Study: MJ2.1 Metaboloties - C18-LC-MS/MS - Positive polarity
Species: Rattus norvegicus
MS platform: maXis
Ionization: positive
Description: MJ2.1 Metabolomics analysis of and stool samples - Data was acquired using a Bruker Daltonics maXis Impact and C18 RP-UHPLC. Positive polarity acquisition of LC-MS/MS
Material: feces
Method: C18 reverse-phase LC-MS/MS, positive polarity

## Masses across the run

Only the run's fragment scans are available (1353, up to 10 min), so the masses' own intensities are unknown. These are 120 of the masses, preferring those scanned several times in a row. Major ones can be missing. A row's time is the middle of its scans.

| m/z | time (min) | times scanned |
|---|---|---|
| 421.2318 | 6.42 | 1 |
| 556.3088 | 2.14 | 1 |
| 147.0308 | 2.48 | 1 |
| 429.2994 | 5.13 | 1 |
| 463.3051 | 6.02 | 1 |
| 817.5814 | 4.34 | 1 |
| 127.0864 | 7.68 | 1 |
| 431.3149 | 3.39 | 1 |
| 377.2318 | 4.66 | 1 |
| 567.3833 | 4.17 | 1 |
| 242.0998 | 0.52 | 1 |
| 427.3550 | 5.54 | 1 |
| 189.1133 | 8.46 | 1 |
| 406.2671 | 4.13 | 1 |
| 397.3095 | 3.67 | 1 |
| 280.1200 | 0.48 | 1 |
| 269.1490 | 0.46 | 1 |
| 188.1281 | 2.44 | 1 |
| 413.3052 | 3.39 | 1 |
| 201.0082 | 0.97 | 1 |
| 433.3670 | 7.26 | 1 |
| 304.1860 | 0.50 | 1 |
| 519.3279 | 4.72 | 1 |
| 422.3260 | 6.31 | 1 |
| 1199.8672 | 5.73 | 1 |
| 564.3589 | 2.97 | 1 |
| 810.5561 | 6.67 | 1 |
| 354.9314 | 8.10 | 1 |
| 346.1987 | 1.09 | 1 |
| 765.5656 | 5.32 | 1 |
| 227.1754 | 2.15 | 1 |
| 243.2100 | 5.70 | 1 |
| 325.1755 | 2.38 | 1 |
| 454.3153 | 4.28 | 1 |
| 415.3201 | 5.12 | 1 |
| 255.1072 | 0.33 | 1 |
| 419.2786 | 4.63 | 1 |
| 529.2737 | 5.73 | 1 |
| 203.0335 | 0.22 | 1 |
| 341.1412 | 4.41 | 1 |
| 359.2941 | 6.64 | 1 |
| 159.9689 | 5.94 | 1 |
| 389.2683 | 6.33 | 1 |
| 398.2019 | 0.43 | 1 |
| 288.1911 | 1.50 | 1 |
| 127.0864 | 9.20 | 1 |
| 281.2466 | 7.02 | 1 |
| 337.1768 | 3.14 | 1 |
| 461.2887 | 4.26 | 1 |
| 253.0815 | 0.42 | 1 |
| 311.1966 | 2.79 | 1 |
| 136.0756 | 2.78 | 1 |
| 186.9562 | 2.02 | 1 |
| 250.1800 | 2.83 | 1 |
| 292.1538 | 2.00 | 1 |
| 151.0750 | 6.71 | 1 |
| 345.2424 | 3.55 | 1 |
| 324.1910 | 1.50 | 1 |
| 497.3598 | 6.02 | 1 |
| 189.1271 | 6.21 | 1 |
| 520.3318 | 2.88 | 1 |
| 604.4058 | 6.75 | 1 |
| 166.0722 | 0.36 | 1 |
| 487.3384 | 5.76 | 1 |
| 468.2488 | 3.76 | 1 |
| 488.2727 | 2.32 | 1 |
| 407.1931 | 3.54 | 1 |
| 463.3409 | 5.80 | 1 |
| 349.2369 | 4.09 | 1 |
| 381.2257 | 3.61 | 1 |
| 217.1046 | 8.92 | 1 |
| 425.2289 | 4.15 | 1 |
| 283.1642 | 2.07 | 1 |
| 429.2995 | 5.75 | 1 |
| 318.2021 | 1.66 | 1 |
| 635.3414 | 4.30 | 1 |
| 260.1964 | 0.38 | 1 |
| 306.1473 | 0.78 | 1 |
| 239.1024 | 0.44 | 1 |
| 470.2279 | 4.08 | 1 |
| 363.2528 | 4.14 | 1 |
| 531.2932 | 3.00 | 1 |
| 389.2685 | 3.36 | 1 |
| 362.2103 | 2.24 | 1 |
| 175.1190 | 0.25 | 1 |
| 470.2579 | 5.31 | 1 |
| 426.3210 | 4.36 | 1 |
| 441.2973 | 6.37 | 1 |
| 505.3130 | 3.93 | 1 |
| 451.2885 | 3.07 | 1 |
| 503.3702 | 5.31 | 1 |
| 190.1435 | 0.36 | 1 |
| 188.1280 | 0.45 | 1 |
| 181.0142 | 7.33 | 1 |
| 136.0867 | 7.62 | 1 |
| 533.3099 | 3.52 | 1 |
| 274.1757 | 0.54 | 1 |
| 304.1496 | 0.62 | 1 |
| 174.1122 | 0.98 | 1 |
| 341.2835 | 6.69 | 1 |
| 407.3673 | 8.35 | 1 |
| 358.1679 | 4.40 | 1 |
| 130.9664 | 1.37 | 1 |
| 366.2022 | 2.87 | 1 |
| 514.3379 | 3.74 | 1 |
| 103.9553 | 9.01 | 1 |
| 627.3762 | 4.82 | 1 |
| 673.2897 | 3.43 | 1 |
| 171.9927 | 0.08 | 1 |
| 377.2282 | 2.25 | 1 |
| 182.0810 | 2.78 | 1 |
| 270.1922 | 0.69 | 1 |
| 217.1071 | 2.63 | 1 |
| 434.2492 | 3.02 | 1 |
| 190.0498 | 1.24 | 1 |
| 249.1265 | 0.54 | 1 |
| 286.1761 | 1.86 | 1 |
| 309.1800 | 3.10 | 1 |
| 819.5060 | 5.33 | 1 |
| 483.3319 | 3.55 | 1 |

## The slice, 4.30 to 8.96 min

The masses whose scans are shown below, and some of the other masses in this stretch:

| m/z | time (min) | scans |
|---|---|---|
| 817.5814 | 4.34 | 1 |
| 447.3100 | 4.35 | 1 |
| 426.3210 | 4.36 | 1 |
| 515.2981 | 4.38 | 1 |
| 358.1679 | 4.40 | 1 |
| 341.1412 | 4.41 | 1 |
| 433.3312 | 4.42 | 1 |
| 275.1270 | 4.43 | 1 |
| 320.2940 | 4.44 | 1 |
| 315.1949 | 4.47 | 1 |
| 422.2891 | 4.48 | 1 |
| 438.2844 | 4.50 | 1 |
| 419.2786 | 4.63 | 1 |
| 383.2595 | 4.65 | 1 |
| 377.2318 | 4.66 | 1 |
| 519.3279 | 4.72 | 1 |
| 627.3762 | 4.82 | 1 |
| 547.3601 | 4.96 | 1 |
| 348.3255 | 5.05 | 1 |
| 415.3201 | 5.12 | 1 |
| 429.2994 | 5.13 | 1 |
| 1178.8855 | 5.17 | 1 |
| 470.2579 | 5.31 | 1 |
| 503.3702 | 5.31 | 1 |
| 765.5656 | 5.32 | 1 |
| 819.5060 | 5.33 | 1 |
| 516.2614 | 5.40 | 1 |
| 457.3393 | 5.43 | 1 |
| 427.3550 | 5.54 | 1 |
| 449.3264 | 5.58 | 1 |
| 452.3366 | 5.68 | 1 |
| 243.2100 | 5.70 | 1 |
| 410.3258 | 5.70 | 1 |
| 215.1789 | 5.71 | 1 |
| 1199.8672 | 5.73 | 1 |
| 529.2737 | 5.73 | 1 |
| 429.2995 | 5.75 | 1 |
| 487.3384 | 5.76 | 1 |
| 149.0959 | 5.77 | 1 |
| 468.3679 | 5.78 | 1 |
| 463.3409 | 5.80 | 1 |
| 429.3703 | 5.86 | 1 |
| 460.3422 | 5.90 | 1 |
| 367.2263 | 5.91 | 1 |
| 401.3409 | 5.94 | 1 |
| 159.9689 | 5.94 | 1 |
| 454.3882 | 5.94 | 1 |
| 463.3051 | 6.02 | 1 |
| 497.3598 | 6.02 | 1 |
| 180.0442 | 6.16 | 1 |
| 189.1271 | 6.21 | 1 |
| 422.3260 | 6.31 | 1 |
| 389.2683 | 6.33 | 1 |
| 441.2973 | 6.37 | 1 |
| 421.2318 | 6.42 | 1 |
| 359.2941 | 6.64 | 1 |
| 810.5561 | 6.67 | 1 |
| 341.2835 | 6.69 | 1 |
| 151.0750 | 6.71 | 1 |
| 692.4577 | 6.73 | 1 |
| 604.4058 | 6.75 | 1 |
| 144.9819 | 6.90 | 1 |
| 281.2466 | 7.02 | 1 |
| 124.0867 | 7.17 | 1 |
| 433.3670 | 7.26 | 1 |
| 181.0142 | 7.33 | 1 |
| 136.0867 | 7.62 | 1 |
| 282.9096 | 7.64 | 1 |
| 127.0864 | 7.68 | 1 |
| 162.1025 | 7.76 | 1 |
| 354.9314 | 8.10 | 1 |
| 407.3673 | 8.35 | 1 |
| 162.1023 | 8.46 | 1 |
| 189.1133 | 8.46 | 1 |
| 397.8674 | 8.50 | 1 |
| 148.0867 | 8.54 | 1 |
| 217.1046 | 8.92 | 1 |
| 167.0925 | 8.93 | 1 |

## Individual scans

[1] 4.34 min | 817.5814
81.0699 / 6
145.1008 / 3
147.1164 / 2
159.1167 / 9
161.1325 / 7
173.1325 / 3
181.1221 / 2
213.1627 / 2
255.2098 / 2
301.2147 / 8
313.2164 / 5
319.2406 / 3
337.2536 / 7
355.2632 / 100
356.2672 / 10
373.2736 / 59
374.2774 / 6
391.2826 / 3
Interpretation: Composition C48H81O10+; not identified further. Estimated probability 1.00. Class: Steroids and steroid derivatives.
Peak formulas, by exact mass: 81.0699 C6H9+ | 159.1167 C12H15+ | 161.1325 C12H17+ | 313.2164 C21H29O2+ | 337.2536 C24H33O+ | 355.2632 C24H35O2+ | 373.2736 C24H37O3+

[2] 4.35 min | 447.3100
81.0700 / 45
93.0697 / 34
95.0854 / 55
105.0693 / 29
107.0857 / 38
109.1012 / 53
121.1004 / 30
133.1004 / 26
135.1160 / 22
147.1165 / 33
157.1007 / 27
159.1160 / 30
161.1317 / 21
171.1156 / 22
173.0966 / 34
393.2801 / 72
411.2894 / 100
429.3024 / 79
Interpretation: Composition C27H43O5+; not identified further. Estimated probability 0.99.
Peak formulas, by exact mass: 81.0700 C6H9+ | 93.0697 C7H9+ | 95.0854 C7H11+ | 105.0693 C8H9+ | 107.0857 C8H11+ | 109.1012 C8H13+ | 121.1004 C9H13+ | 133.1004 C10H13+ | 135.1160 C10H15+ | 147.1165 C11H15+ | 157.1007 C12H13+ | 159.1160 C12H15+ | 161.1317 C12H17+ | 173.0966 C12H13O+ | 393.2801 C27H37O2+ | 411.2894 C27H39O3+

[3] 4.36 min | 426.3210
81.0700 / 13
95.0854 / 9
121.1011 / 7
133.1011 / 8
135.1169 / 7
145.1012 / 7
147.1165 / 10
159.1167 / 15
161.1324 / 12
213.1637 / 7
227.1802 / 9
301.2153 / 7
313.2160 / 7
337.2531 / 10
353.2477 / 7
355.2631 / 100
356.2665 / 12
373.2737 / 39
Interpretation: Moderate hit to cholic acid, CC(CCC(=O)O)C1CCC2C3C(O)CC4CC(O)CCC4(C)C3CC(O)C12C; C24H40O5 as [M+NH4]+. The formula is firmer than the structure. Belongs to Lipids and lipid-like molecules / Steroids and steroid derivatives.
Peak formulas, by exact mass: 81.0700 C6H9+ | 95.0854 C7H11+ | 121.1011 C9H13+ | 133.1011 C10H13+ | 135.1169 C10H15+ | 145.1012 C11H13+ | 147.1165 C11H15+ | 159.1167 C12H15+ | 161.1324 C12H17+ | 213.1637 C16H21+ | 227.1802 C17H23+ | 313.2160 C21H29O2+ | 337.2531 C24H33O+ | 355.2631 C24H35O2+ | 373.2737 C24H37O3+

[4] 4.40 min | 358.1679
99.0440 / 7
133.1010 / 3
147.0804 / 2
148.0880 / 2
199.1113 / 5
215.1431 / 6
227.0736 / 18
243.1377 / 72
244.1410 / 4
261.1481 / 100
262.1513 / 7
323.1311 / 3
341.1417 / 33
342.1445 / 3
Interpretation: Composition C17H28NO5S+; not identified further. Estimated probability 0.97.
Peak formulas, by exact mass: 99.0440 C5H7O2+ | 199.1113 C14H15O+ | 215.1431 C15H19O+ | 227.0736 C11H15O3S+ | 243.1377 C16H19O2+ | 261.1481 C16H21O3+ | 341.1417 C17H25O5S+

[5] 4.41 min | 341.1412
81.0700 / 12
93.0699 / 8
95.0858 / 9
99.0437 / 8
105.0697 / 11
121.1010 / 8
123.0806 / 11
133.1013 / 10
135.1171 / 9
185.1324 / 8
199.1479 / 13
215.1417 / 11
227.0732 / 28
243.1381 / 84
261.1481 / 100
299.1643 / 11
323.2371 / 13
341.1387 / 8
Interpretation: Composition C17H25O5S+; not identified further. Another ion of the same compound would help confirm this. Estimated probability 0.95.
Peak formulas, by exact mass: 81.0700 C6H9+ | 93.0699 C7H9+ | 95.0858 C7H11+ | 99.0437 C5H7O2+ | 105.0697 C8H9+ | 121.1010 C9H13+ | 123.0806 C8H11O+ | 133.1013 C10H13+ | 135.1171 C10H15+ | 185.1324 C14H17+ | 199.1479 C15H19+ | 227.0732 C11H15O3S+ | 243.1381 C16H19O2+ | 261.1481 C16H21O3+ | 341.1387 precursor

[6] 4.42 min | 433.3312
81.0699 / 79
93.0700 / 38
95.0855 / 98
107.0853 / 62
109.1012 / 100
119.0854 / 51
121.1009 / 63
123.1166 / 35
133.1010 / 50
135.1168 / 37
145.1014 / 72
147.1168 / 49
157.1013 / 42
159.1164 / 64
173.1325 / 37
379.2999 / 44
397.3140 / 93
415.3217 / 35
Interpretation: Composition C27H45O4+; not identified further. Estimated probability 1.00. Class: Steroids and steroid derivatives.
Peak formulas, by exact mass: 81.0699 C6H9+ | 93.0700 C7H9+ | 95.0855 C7H11+ | 107.0853 C8H11+ | 109.1012 C8H13+ | 119.0854 C9H11+ | 121.1009 C9H13+ | 123.1166 C9H15+ | 133.1010 C10H13+ | 135.1168 C10H15+ | 145.1014 C11H13+ | 147.1168 C11H15+ | 157.1013 C12H13+ | 159.1164 C12H15+ | 173.1325 C13H17+ | 379.2999 C27H39O+ | 415.3217 C27H43O3+

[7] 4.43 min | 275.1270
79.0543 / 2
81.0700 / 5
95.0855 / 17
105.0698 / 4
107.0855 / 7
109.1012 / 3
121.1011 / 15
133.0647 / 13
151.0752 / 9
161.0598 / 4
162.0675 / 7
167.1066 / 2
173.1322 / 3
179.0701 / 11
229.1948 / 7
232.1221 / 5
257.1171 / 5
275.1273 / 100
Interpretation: Composition C16H19O4+; not identified further. Estimated probability 1.00.
Peak formulas, by exact mass: 79.0543 C6H7+ | 81.0700 C6H9+ | 95.0855 C7H11+ | 105.0698 C8H9+ | 107.0855 C8H11+ | 109.1012 C8H13+ | 121.1011 C9H13+ | 133.0647 C9H9O+ | 151.0752 C9H11O2+ | 161.0598 C10H9O2+ | 162.0675 C10H10O2+• | 167.1066 C10H15O2+ | 173.1322 C13H17+ | 179.0701 C10H11O3+ | 257.1171 C16H17O3+ | 275.1273 precursor

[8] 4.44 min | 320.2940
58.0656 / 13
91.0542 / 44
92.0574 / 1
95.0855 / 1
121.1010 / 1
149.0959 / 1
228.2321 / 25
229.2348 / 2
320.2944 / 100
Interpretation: Likely formula C21H38NO ([M]+, ion C21H38NO+). Estimated probability 0.94. Class: Benzene and substituted derivatives.
Peak formulas, by exact mass: 58.0656 C3H8N+ | 91.0542 C7H7+ | 228.2321 C14H30NO+ | 320.2944 precursor
Candidates for C21H38NO [M]+, with the chance of each: benzyl-(12-hydroxydodecyl)-dimethylazanium, C[N+](C)(CCCCCCCCCCCCO)Cc1ccccc1 (0.48) | benzyl-(2-hydroxydodecyl)-dimethylazanium, CCCCCCCCCCC(O)C[N+](C)(C)Cc1ccccc1 (0.12) | benzyl-(11-hydroxydodecyl)-dimethylazanium, CC(O)CCCCCCCCCC[N+](C)(C)Cc1ccccc1 (0.10) | something else (0.30)

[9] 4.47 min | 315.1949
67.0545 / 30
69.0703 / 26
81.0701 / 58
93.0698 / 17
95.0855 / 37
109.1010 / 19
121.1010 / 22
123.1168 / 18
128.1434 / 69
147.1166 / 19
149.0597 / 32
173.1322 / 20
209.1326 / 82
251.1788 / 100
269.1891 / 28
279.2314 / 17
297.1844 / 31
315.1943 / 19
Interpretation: Composition C20H27O3+; not identified further. Estimated probability 0.99.
Peak formulas, by exact mass: 67.0545 C5H7+ | 69.0703 C5H9+ | 81.0701 C6H9+ | 93.0698 C7H9+ | 95.0855 C7H11+ | 109.1010 C8H13+ | 121.1010 C9H13+ | 123.1168 C9H15+ | 147.1166 C11H15+ | 149.0597 C9H9O2+ | 173.1322 C13H17+ | 209.1326 C16H17+ | 251.1788 C19H23+ | 269.1891 C19H25O+ | 297.1844 C20H25O2+ | 315.1943 precursor
Candidates for C20H28O4 [M+H-H2O]+, with the chance of each: CC(C)(O)c1ccc2c(c1)C(O)CC1C(C)(C(=O)O)CCCC21C (0.21) | CC(C)c1ccc2c(c1)C(OO)CC1C(C)(C(=O)O)CCCC21C (0.08) | C=C1C(=O)C23CCC4C(C)(C(=O)O)CCCC4(C)C2CCC1(O)C3 (0.03) | something else (0.68)

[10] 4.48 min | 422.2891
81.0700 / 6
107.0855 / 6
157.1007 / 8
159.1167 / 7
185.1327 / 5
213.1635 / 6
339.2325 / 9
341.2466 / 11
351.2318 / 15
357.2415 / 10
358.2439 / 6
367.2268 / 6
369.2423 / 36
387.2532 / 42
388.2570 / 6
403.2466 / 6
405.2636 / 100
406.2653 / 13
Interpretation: Likely formula C24H36O5 ([M+NH4]+, ion C24H40NO5+). Estimated probability 0.98. Class: Steroids and steroid derivatives.
Peak formulas, by exact mass: 81.0700 C6H9+ | 107.0855 C8H11+ | 157.1007 C12H13+ | 159.1167 C12H15+ | 185.1327 C14H17+ | 213.1635 C16H21+ | 339.2325 C23H31O2+ | 341.2466 C23H33O2+ | 351.2318 C24H31O2+ | 357.2415 C23H33O3+ | 369.2423 C24H33O3+ | 387.2532 C24H35O4+ | 405.2636 C24H37O5+

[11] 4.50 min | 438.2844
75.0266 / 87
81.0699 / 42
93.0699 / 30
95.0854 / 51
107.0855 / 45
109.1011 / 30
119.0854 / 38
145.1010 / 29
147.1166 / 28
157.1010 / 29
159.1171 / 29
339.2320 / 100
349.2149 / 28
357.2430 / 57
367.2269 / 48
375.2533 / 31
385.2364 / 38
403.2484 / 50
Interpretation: Likely formula C24H36O6 ([M+NH4]+, ion C24H40NO6+). Estimated probability 0.98. Class: Steroids and steroid derivatives.
Peak formulas, by exact mass: 81.0699 C6H9+ | 93.0699 C7H9+ | 95.0854 C7H11+ | 107.0855 C8H11+ | 109.1011 C8H13+ | 119.0854 C9H11+ | 145.1010 C11H13+ | 147.1166 C11H15+ | 157.1010 C12H13+ | 159.1171 C12H15+ | 339.2320 C23H31O2+ | 349.2149 C24H29O2+ | 357.2430 C23H33O3+ | 367.2269 C24H31O3+ | 375.2533 C23H35O4+ | 385.2364 C24H33O4+ | 403.2484 C24H35O5+

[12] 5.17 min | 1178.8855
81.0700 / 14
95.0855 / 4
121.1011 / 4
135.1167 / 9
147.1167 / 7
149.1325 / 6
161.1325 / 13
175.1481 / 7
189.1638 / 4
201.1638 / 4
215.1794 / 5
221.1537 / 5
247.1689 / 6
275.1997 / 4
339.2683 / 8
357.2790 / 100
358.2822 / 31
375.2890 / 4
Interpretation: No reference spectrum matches. No confident formula. By mass alone: 161.1325 C12H17+, 149.1325 C11H17+, 147.1167 C11H15+, 135.1167 C10H15+, 81.0700 C6H9+.

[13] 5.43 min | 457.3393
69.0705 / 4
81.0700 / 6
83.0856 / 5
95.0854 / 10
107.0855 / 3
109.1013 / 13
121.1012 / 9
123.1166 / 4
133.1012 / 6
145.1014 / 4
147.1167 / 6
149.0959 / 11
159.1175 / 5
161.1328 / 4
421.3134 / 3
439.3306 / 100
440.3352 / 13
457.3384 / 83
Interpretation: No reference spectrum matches. Ranked ion formulas (unconfirmed): C26H46N2NaO3+ 0.14. By mass alone: 149.0959 C10H13O+, 147.1167 C11H15+, 133.1012 C10H13+, 121.1012 C9H13+, 109.1013 C8H13+, 95.0854 C7H11+, 81.0700 C6H9+.

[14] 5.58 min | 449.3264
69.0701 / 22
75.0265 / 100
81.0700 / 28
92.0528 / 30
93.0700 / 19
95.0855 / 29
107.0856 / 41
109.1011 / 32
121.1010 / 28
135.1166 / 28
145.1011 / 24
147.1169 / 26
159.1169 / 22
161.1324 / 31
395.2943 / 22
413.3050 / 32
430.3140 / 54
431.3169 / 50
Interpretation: Likely formula C27H47NO3S ([M+H-H2O]+, ion C27H46NO2S+). What was isolated is the M+1 isotope of that ion. Estimated probability 0.73.

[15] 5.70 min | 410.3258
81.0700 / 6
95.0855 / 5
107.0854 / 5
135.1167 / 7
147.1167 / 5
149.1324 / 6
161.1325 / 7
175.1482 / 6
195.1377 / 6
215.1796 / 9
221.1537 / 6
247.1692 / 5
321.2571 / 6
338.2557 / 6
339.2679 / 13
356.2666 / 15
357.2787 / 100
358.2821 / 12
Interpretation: C24H40O4, seen as [M+NH4]+. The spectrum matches Deoxycholic acid, C1CC2C3CCC4CC(O)CCC4(C)C3CC(O)C2(C)C1C(C)CCC(=O)O (MSI level 2). The spectrum does not separate it from ChenoDeoxyCholic acid (CC(CCC(=O)O)C1CCC2C3C(O)CC4CC(O)CCC4(C)C3CCC12C). (Lipids and lipid-like molecules > Steroids and steroid derivatives).
Peak formulas, by exact mass: 81.0700 C6H9+ | 95.0855 C7H11+ | 107.0854 C8H11+ | 135.1167 C10H15+ | 147.1167 C11H15+ | 149.1324 C11H17+ | 161.1325 C12H17+ | 175.1482 C13H19+ | 195.1377 C12H19O2+ | 215.1796 C16H23+ | 221.1537 C14H21O2+ | 321.2571 C24H33+ | 339.2679 C24H35O+ | 357.2787 C24H37O2+

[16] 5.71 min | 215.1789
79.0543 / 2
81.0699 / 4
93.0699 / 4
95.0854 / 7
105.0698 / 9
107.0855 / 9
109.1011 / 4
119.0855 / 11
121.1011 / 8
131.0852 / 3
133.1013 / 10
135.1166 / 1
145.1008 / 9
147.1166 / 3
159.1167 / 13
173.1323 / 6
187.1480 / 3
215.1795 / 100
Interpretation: Composition C16H23+; not identified further. Estimated probability 1.00.
Peak formulas, by exact mass: 79.0543 C6H7+ | 81.0699 C6H9+ | 93.0699 C7H9+ | 95.0854 C7H11+ | 105.0698 C8H9+ | 107.0855 C8H11+ | 109.1011 C8H13+ | 119.0855 C9H11+ | 121.1011 C9H13+ | 131.0852 C10H11+ | 133.1013 C10H13+ | 135.1166 C10H15+ | 145.1008 C11H13+ | 147.1166 C11H15+ | 159.1167 C12H15+ | 173.1323 C13H17+ | 187.1480 C14H19+ | 215.1795 precursor

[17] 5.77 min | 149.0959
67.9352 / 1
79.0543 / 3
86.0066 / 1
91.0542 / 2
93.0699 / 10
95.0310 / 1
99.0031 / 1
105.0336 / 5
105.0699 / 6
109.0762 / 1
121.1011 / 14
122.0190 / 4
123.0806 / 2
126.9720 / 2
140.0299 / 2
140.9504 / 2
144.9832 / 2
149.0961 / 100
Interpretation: Composition C10H13O+; not identified further. Estimated probability 1.00.
Peak formulas, by exact mass: 79.0543 C6H7+ | 91.0542 C7H7+ | 93.0699 C7H9+ | 105.0336 C7H5O+ | 105.0699 C8H9+ | 121.1011 C9H13+ | 123.0806 C8H11O+ | 149.0961 precursor
Candidates for C10H12O [M+H]+, with the chance of each: Mesitaldehyde, Cc1cc(C)c(C=O)c(C)c1 (0.08) | Cuminaldehyde, CC(C)c1ccc(C=O)cc1 (0.03) | 2,4,5-trimethylbenzaldehyde, Cc1cc(C)c(C=O)cc1C (0.03) | something else (0.86)

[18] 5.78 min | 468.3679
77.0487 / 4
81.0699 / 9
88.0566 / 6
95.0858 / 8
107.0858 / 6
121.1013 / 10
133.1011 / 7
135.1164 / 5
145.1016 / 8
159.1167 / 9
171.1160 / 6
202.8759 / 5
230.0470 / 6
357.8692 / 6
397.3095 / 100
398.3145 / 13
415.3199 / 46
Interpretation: Tentative: trihydroxycholestanoic acid (C27H46O5, [M+NH4]+), CC(CCCC(C)C1CCC2C3C(O)CC4CC(O)CCC4(C)C3CC(O)C12C)C(=O)O, or a close isomer. Could also be CCC1C(O)C2C(CC(O)C3(C)C(C(C)CC(C)C(=O)O)CCC23)C2(C)CCC(O)CC12. Class: Lipids and lipid-like molecules / Steroids and steroid derivatives.
Peak formulas, by exact mass: 81.0699 C6H9+ | 95.0858 C7H11+ | 107.0858 C8H11+ | 121.1013 C9H13+ | 133.1011 C10H13+ | 135.1164 C10H15+ | 145.1016 C11H13+ | 159.1167 C12H15+ | 171.1160 C13H15+ | 397.3095 C27H41O2+ | 415.3199 C27H43O3+

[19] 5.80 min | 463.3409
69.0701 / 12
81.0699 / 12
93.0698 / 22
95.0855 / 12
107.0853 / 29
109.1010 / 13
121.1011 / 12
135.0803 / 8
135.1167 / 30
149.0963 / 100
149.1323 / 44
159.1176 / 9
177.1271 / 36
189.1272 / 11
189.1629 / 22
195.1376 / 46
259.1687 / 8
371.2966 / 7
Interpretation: Best ion formula, uncertain: C28H47O5+. Estimated probability 0.84.
Peak formulas, by exact mass: 69.0701 C5H9+ | 81.0699 C6H9+ | 93.0698 C7H9+ | 95.0855 C7H11+ | 107.0853 C8H11+ | 109.1010 C8H13+ | 121.1011 C9H13+ | 135.0803 C9H11O+ | 135.1167 C10H15+ | 149.0963 C10H13O+ | 149.1323 C11H17+ | 159.1176 C12H15+ | 177.1271 C12H17O+ | 189.1272 C13H17O+ | 189.1629 C14H21+ | 195.1376 C12H19O2+ | 259.1687 C17H23O2+

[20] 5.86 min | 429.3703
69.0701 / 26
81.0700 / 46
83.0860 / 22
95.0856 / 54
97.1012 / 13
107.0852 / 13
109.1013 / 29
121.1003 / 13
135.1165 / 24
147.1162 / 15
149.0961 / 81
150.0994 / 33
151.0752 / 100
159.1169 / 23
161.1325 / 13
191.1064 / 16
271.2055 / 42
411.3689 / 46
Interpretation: Likely formula C29H48O2 ([M+H]+, ion C29H49O2+). A better scan would help confirm this. Estimated probability 0.71.
Peak formulas, by exact mass: 69.0701 C5H9+ | 81.0700 C6H9+ | 83.0860 C6H11+ | 95.0856 C7H11+ | 97.1012 C7H13+ | 107.0852 C8H11+ | 109.1013 C8H13+ | 121.1003 C9H13+ | 135.1165 C10H15+ | 147.1162 C11H15+ | 149.0961 C10H13O+ | 151.0752 C9H11O2+ | 159.1169 C12H15+ | 161.1325 C12H17+ | 191.1064 C12H15O2+ | 271.2055 C19H27O+
Candidates for C29H48O2 [M+H]+, with the chance of each: C=C(C)C(CC)CC(O)C(C)C1CCC2C3CC=C4CC(O)CCC4(C)C3CCC12C (0.05) | Saringosterol, C=CC(O)(CCC(C)C1CCC2C3CC=C4CC(O)CCC4(C)C3CCC12C)C(C)C (0.04) | (3beta,24R,24'R)-fucosterol epoxide, CC(CCC1(C(C)C)OC1C)C1CCC2C3CC=C4CC(O)CCC4(C)C3CCC12C (0.04) | something else (0.87)

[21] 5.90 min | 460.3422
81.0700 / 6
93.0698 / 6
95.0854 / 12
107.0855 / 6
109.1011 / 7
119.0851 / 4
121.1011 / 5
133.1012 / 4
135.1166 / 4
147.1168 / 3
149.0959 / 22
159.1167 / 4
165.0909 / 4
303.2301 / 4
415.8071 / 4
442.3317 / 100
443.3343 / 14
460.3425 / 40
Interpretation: Composition C28H46NO4+; not identified further. Estimated probability 0.99.
Peak formulas, by exact mass: 81.0700 C6H9+ | 93.0698 C7H9+ | 95.0854 C7H11+ | 107.0855 C8H11+ | 109.1011 C8H13+ | 119.0851 C9H11+ | 121.1011 C9H13+ | 149.0959 C10H13O+ | 165.0909 C10H13O2+ | 442.3317 C28H44NO3+ | 460.3425 precursor

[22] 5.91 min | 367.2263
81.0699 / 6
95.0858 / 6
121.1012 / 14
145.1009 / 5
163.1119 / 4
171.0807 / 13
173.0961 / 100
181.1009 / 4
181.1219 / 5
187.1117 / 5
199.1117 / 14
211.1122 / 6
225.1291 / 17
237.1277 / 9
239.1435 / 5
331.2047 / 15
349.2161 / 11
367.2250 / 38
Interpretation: Composition C24H31O3+; not identified further. Estimated probability 1.00. Class: Steroids and steroid derivatives.
Peak formulas, by exact mass: 81.0699 C6H9+ | 95.0858 C7H11+ | 121.1012 C9H13+ | 145.1009 C11H13+ | 163.1119 C11H15O+ | 171.0807 C12H11O+ | 173.0961 C12H13O+ | 181.1009 C14H13+ | 181.1219 C11H17O2+ | 187.1117 C13H15O+ | 199.1117 C14H15O+ | 211.1122 C15H15O+ | 237.1277 C17H17O+ | 239.1435 C17H19O+ | 331.2047 C24H27O+ | 349.2161 C24H29O2+ | 367.2250 precursor

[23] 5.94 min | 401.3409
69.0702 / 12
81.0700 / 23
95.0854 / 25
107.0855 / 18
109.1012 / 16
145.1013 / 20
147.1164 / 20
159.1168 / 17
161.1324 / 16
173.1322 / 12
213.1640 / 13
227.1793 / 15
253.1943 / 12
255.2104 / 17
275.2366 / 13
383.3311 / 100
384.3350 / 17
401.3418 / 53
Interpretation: Composition C27H45O2+; not identified further. Estimated probability 1.00. Class: Steroids and steroid derivatives.
Peak formulas, by exact mass: 69.0702 C5H9+ | 81.0700 C6H9+ | 95.0854 C7H11+ | 107.0855 C8H11+ | 109.1012 C8H13+ | 145.1013 C11H13+ | 147.1164 C11H15+ | 159.1168 C12H15+ | 161.1324 C12H17+ | 173.1322 C13H17+ | 213.1640 C16H21+ | 227.1793 C17H23+ | 255.2104 C19H27+ | 275.2366 C19H31O+ | 383.3311 C27H43O+ | 401.3418 precursor

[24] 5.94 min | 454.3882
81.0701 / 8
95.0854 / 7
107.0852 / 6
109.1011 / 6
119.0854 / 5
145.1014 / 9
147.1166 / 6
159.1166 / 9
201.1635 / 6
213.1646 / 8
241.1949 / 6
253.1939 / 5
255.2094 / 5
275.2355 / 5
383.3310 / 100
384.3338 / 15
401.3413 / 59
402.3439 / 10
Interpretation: [M+NH4]+ of C27H48O4: 5beta-cholestane-3alpha,7alpha,12alpha,26-tetrol, CC(CO)CCCC(C)C1CCC2C3C(O)CC4CC(O)CCC4(C)C3CC(O)C12C, or an isomer much like it. Estimated probability 0.93. Class: Steroids and steroid derivatives.
Peak formulas, by exact mass: 81.0701 C6H9+ | 95.0854 C7H11+ | 107.0852 C8H11+ | 109.1011 C8H13+ | 119.0854 C9H11+ | 145.1014 C11H13+ | 147.1166 C11H15+ | 159.1166 C12H15+ | 201.1635 C15H21+ | 213.1646 C16H21+ | 241.1949 C18H25+ | 383.3310 C27H43O+ | 401.3413 C27H45O2+
Candidates for C27H48O4 [M+NH4]+, with the chance of each: 5beta-cholestane-3alpha,7alpha,12alpha,26-tetrol, CC(CO)CCCC(C)C1CCC2C3C(O)CC4CC(O)CCC4(C)C3CC(O)C12C (0.42) | 5beta-Cholestane-3alpha,7alpha,12alpha,23-tetrol, CC(C)CC(O)CC(C)C1CCC2C3C(O)CC4CC(O)CCC4(C)C3CC(O)C12C (0.05) | Cholestane-3,7,12,25-tetrol, CC(CCCC(C)(C)O)C1CCC2C3C(O)CC4CC(O)CCC4(C)C3CC(O)C12C (0.04) | 5alpha-Cholestane-3alpha,7alpha,16alpha,26-tetrol, CC(CO)CCCC(C)C1C(O)CC2C3C(O)CC4CC(O)CCC4(C)C3CCC21C (0.04) | 5beta-cholestane-3alpha,7alpha,12alpha,24-tetrol, CC(C)C(O)CCC(C)C1CCC2C3C(O)CC4CC(O)CCC4(C)C3CC(O)C12C (0.03) | something else (0.42)

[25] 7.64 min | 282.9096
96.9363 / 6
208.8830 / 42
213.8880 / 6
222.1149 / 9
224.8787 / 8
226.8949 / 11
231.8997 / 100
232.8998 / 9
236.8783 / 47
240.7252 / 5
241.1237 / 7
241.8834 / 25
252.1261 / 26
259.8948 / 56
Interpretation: Likely inorganic or metal-containing ion. Estimated probability 0.80.

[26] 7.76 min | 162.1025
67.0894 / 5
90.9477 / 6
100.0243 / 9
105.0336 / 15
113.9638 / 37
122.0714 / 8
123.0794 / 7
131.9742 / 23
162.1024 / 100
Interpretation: Best ion formula, uncertain: C9H12N3+. This spectrum alone may not be enough to confirm it.

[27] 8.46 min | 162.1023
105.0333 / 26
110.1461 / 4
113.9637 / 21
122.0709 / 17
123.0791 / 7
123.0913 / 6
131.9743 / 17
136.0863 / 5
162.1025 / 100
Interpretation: Best ion formula, uncertain: C9H12N3+. This spectrum alone may not be enough to confirm it.

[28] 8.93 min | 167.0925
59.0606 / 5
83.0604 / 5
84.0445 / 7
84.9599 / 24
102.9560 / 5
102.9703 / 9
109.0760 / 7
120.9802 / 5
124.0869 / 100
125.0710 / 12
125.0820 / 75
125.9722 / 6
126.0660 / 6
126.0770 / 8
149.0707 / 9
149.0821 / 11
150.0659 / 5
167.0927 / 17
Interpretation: Likely formula C7H10N4O ([M+H]+, ion C7H11N4O+). Estimated probability 0.85.
Peak formulas, by exact mass: 59.0606 C2H7N2+ | 83.0604 C4H7N2+ | 84.0445 C4H6NO+ | 109.0760 C6H9N2+ | 124.0869 C6H10N3+ | 125.0710 C6H9N2O+ | 125.0820 C5H9N4+ | 126.0660 C5H8N3O+ | 149.0821 C7H9N4+ | 150.0659 C7H8N3O+ | 167.0927 precursor
Candidates for C7H10N4O [M+H]+, with the chance of each: N-(2-amino-6-methylpyrimidin-4-yl)acetamide, CC(=O)Nc1cc(C)nc(N)n1 (0.06) | CC(=O)Nc1nnc(C)c(C)n1 (in silico) (0.05) | something else (0.89)

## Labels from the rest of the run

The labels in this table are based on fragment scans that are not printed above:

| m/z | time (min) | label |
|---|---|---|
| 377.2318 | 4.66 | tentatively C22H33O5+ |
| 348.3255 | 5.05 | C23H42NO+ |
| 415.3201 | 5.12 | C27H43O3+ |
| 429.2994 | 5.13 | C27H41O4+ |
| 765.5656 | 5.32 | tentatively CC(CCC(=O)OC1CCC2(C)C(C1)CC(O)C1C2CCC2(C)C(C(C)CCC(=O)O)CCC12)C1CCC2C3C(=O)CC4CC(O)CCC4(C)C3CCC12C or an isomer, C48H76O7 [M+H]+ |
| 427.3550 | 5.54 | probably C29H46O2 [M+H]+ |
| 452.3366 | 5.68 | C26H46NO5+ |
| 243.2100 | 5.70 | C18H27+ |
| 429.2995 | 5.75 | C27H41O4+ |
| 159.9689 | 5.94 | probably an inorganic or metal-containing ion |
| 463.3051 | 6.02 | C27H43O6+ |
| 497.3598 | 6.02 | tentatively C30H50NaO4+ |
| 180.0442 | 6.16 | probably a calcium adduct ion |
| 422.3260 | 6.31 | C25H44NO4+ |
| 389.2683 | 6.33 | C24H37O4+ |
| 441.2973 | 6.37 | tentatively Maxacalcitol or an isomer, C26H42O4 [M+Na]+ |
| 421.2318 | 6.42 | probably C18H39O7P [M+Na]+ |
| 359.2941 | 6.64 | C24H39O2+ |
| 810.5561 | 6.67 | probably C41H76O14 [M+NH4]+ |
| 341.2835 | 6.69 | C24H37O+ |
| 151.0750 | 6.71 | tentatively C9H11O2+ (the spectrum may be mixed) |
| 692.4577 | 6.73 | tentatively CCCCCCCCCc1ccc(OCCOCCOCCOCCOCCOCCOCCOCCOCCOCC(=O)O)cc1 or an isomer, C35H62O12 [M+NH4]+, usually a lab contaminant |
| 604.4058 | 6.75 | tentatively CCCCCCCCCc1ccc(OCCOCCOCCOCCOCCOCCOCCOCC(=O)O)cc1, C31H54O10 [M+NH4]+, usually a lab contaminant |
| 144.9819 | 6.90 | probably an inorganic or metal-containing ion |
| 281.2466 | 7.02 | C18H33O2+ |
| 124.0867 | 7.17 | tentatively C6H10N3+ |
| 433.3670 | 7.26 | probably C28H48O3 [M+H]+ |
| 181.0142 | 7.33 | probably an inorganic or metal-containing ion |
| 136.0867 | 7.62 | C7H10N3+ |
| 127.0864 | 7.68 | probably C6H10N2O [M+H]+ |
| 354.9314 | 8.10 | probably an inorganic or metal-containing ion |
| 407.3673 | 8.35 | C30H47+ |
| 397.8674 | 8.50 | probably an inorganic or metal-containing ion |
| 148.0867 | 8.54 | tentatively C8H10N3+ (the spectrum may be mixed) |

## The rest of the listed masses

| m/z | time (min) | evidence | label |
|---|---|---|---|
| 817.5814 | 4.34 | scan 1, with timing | probably [2M+H]+ of the molecule that gives 426.3210 (tentatively cholic acid or an isomer) |
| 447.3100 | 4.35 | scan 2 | C27H43O5+ |
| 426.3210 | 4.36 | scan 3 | tentatively cholic acid or an isomer, C24H40O5 [M+NH4]+ |
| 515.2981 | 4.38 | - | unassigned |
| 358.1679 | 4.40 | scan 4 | C17H28NO5S+ |
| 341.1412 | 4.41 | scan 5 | probably C17H25O5S+ |
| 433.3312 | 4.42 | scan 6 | C27H45O4+ |
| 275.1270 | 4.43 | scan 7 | C16H19O4+ |
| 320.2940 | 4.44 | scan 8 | probably C21H38NO [M]+ |
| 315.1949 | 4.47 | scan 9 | C20H27O3+ |
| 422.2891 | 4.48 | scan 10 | probably C24H36O5 [M+NH4]+ |
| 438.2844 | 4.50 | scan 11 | probably C24H36O6 [M+NH4]+ |
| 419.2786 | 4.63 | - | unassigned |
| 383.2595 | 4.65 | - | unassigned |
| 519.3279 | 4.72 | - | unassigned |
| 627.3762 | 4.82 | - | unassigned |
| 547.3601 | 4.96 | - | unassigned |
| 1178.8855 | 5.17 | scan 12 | unassigned |
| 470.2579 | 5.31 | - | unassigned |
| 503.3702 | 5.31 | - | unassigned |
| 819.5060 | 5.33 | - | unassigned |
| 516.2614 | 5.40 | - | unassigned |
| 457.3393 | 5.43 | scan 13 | unassigned |
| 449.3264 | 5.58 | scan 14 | perhaps an isotope peak of C27H46NO2S+ |
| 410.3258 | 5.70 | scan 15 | putatively Deoxycholic acid or an isomer, C24H40O4 [M+NH4]+ |
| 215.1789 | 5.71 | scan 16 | C16H23+ |
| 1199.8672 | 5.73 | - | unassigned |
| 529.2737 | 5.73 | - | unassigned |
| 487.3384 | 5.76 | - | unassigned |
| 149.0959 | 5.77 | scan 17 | C10H13O+ |
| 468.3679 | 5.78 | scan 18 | tentatively trihydroxycholestanoic acid or an isomer, C27H46O5 [M+NH4]+ |
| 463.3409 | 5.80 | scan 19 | tentatively C28H47O5+ |
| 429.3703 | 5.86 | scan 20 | probably C29H48O2 [M+H]+ |
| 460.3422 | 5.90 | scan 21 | C28H46NO4+ |
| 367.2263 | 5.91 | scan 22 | C24H31O3+ |
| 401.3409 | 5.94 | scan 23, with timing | probably [M+H-2H2O]+ of the molecule that gives 454.3882 (C27H48O4) |
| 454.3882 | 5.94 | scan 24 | 5beta-cholestane-3alpha,7alpha,12alpha,26-tetrol or an isomer, C27H48O4 [M+NH4]+ |
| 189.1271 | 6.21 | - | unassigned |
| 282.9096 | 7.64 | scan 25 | probably an inorganic or metal-containing ion |
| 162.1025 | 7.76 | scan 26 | tentatively C9H12N3+ |
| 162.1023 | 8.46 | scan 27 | tentatively C9H12N3+ |
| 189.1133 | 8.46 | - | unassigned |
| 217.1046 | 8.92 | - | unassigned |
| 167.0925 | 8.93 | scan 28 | probably C7H10N4O [M+H]+ |

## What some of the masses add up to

- At 4.36 min, 2 masses probably come from one molecule, tentatively cholic acid or an isomer (C24H40O5): 426.3210 [M+NH4]+ and 817.5814 [2M+H]+.
- At 5.94 min, 2 masses probably come from one molecule, 5beta-cholestane-3alpha,7alpha,12alpha,26-tetrol or an isomer (C27H48O4): 454.3882 [M+NH4]+ and 401.3409 [M+H-2H2O]+.